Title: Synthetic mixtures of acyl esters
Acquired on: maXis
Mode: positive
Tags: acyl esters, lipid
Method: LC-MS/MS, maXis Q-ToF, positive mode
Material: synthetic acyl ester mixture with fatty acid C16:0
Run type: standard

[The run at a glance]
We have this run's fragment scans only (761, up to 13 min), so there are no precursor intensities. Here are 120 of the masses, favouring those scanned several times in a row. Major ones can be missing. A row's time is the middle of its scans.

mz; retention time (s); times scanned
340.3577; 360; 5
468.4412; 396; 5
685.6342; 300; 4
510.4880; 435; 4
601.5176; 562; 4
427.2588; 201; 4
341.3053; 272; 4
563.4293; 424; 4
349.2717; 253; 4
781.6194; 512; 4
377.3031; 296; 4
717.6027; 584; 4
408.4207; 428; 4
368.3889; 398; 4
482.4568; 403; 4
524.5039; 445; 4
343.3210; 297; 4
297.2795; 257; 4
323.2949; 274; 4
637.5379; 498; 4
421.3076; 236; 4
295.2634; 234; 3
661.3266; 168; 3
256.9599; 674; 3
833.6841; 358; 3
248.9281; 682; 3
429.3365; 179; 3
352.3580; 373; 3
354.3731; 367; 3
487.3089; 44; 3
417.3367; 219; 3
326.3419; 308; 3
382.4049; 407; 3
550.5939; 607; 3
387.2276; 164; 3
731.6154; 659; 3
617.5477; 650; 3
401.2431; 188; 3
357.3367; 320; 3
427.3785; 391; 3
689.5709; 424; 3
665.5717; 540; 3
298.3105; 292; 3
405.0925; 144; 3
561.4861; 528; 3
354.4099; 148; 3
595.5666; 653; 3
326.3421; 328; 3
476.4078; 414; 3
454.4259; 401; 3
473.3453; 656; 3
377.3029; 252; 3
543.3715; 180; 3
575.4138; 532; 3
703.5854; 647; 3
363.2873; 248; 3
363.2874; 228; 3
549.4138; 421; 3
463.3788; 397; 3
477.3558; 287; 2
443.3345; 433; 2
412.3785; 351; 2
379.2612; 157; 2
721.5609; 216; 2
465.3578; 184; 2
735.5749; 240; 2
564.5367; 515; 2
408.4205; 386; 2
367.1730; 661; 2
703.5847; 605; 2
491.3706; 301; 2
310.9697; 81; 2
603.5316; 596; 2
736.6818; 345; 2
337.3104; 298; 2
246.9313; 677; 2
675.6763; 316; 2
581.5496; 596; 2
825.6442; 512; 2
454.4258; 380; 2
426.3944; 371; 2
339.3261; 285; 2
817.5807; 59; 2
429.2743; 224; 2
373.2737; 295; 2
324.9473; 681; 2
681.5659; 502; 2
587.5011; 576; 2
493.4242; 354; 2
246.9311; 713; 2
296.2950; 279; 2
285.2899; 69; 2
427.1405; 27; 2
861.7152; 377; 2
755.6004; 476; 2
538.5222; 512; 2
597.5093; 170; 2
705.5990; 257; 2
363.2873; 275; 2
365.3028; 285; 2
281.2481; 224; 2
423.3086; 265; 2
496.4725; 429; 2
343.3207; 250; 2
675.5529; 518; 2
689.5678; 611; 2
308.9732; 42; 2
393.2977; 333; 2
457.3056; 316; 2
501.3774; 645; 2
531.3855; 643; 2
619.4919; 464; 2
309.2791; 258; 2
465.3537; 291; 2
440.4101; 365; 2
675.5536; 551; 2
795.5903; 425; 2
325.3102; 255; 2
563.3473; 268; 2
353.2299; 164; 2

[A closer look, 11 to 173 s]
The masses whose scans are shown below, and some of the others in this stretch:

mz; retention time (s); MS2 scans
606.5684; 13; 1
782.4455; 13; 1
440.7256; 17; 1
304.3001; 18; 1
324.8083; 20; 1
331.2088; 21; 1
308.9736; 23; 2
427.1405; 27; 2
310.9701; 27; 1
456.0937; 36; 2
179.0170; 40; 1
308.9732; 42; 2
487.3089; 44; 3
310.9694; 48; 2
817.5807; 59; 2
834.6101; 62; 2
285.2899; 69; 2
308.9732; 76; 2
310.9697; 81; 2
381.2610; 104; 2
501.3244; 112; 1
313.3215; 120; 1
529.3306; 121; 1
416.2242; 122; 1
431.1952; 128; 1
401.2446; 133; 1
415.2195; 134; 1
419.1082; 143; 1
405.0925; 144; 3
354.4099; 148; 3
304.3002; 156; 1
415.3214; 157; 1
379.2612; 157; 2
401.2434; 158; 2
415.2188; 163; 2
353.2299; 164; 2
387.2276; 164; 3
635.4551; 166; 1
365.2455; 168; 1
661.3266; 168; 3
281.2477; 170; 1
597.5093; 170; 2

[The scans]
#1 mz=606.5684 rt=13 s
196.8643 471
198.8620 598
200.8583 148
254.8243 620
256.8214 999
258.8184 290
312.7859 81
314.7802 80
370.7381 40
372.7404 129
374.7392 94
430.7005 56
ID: Reads as inorganic or metal-containing ion.

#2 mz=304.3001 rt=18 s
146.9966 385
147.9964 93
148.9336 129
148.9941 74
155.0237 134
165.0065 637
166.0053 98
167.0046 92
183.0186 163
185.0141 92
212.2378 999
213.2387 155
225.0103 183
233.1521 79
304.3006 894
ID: Composition C21H38N+; not identified further.

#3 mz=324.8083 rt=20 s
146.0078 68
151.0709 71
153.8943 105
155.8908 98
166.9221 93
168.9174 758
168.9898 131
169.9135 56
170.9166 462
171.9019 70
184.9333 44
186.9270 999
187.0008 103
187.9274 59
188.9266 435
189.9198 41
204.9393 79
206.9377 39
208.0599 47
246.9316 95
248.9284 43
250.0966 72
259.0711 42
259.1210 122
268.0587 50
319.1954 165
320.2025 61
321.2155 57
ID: Reads as inorganic or metal-containing ion.

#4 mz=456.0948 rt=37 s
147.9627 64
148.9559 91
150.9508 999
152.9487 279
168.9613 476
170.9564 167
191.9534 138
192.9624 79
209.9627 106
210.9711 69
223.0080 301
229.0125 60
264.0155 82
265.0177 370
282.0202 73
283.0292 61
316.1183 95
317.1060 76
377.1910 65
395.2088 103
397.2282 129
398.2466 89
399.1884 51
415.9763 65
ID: Reads as inorganic or metal-containing ion.

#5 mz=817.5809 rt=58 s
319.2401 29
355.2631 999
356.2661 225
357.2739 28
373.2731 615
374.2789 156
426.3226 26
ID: Ion formula probably C48H81O10+.
Peak formulas, by exact mass:
- m/z 373.2731 C24H37O3+
- m/z 355.2631 C24H35O2+

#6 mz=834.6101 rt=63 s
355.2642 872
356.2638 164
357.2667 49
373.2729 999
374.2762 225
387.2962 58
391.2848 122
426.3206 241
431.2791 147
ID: Composition C48H84NO10+; not identified further. Likely class: Steroids and steroid derivatives.
Peak formulas, by exact mass:
- m/z 431.2791 C26H39O5+
- m/z 426.3206 C24H44NO5+
- m/z 391.2848 C24H39O4+
- m/z 373.2729 C24H37O3+

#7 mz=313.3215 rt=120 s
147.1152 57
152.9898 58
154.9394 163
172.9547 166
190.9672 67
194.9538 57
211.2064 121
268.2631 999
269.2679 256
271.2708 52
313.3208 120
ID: Tentatively N-[3-(dimethylamino)propyl]tetradecanamide, CCCCCCCCCCCCCC(=O)NCCCN(C)C or a related isomer (C19H40N2O, [M+H]+).
Peak formulas, by exact mass:
- m/z 313.3208 precursor
- m/z 268.2631 C17H34NO+ (C2H7N lost)

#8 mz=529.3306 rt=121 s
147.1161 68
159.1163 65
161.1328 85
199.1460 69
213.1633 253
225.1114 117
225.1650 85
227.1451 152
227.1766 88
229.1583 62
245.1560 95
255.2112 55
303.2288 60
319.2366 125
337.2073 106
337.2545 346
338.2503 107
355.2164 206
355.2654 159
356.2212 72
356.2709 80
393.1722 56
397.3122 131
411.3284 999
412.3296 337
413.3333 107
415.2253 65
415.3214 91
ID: Fragments with one fitting formula: 161.1328 C12H17+, 159.1163 C12H15+.

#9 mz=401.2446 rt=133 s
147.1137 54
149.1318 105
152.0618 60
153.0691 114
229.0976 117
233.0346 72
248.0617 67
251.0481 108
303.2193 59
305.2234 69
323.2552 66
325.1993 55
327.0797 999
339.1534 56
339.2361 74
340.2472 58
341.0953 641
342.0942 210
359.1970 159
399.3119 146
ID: Neutral losses: C3H6 to 359.1970. Fragments with one fitting formula: 149.1318 C11H17+.

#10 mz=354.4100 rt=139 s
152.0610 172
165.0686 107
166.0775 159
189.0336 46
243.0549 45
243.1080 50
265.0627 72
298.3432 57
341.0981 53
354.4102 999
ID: Ion formula probably C24H52N+.

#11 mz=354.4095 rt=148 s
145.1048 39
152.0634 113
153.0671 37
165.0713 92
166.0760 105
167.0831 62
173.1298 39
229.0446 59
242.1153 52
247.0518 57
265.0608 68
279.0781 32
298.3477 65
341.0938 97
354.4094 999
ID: Ion formula probably C24H52N+. A better scan would help confirm this.

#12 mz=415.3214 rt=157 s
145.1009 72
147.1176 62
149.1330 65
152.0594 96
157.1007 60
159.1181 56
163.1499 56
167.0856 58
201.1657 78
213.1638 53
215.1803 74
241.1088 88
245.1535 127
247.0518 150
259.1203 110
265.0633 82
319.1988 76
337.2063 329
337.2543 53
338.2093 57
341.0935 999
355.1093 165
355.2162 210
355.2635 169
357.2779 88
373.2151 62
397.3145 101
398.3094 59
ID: Fragments with one fitting formula: 157.1007 C12H13+, 145.1009 C11H13+.

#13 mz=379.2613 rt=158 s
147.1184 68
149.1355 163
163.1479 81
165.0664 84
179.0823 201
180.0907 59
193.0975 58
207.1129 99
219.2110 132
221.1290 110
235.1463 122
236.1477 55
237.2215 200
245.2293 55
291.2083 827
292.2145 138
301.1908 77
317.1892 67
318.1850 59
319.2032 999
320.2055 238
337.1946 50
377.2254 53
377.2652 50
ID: Tentative formulas, best first: C19H40O5P+ 0.34. Fragments with one fitting formula: 163.1479 C12H19+.

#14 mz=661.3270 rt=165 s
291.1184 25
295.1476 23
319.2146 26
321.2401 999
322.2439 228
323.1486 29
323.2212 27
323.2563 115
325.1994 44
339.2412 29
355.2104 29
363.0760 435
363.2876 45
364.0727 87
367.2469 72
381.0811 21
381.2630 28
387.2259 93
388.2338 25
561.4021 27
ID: Tentative formulas, best first: C33H49N4O8S+ 0.08.

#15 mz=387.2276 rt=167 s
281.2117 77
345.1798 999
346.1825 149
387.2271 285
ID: Tentative formulas, best first: C22H31N2O4+ 0.35. Neutral losses: C3H6 to 345.1798.

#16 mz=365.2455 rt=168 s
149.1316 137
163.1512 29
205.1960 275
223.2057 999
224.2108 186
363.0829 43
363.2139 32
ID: Tentative formulas, best first: C18H38O5P+ 0.17.

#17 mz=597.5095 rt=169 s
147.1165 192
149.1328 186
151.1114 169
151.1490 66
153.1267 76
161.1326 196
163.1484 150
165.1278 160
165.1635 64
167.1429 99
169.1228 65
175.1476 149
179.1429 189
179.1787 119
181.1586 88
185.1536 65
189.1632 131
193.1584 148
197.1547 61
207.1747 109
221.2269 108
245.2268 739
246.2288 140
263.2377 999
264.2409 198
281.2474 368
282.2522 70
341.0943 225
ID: Composition C36H69O6+; not identified further. Likely class: Fatty Acyls.
Peak formulas, by exact mass:
- m/z 281.2474 C18H33O2+
- m/z 245.2268 C18H29+
- m/z 221.2269 C16H29+
- m/z 207.1747 C14H23O+
- m/z 193.1584 C13H21O+
- m/z 189.1632 C14H21+
- m/z 185.1536 C11H21O2+
- m/z 181.1586 C12H21O+
- m/z 179.1787 C13H23+
- m/z 179.1429 C12H19O+
- m/z 175.1476 C13H19+
- m/z 169.1228 C10H17O2+
- m/z 167.1429 C11H19O+
- m/z 165.1635 C12H21+
- m/z 165.1278 C11H17O+
- m/z 163.1484 C12H19+
- m/z 161.1326 C12H17+
- m/z 153.1267 C10H17O+
- m/z 151.1114 C10H15O+
- m/z 149.1328 C11H17+
- m/z 147.1165 C11H15+

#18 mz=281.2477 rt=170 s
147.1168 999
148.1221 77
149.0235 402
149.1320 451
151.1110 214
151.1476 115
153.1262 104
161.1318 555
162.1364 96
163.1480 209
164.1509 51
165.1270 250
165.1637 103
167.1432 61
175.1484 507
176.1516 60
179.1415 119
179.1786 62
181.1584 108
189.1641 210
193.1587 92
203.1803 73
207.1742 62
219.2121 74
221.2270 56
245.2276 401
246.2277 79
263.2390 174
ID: Ion formula probably C18H33O2+. A better scan would help confirm this.

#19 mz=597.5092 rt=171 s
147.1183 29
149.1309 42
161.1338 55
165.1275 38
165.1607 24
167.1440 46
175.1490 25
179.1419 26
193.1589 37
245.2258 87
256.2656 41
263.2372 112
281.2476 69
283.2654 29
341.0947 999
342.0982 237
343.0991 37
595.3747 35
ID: Composition C36H69O6+; not identified further. A better scan would help confirm this. Much of the strong signal is not assigned to this ion.

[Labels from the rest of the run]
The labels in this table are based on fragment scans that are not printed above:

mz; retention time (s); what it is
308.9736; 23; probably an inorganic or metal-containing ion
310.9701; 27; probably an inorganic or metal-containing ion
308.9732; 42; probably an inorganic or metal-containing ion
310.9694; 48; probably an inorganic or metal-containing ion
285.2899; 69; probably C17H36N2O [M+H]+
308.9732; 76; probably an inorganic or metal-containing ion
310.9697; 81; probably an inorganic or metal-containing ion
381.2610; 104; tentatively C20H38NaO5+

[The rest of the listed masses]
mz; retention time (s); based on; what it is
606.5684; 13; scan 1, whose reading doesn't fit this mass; unknown
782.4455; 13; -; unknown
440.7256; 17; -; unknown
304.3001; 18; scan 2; probably C21H38N+
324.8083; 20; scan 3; probably an inorganic or metal-containing ion
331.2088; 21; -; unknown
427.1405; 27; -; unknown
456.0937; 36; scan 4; probably an inorganic or metal-containing ion
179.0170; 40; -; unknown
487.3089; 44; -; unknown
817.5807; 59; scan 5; tentatively C48H81O10+
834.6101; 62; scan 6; C48H84NO10+
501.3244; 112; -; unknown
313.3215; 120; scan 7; tentatively N-[3-(dimethylamino)propyl]tetradecanamide or an isomer, C19H40N2O [M+H]+, usually a lab contaminant
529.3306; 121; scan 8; unknown
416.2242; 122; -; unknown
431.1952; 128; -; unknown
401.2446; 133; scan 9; unknown
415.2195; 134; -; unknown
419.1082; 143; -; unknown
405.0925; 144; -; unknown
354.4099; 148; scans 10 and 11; tentatively C24H52N+
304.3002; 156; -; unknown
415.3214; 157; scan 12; unknown
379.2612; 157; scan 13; unknown
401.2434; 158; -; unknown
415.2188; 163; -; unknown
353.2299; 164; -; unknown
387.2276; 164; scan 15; unknown
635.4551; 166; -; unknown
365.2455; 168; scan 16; unknown
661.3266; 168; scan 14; unknown
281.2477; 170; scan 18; tentatively C18H33O2+
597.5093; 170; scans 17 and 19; C36H69O6+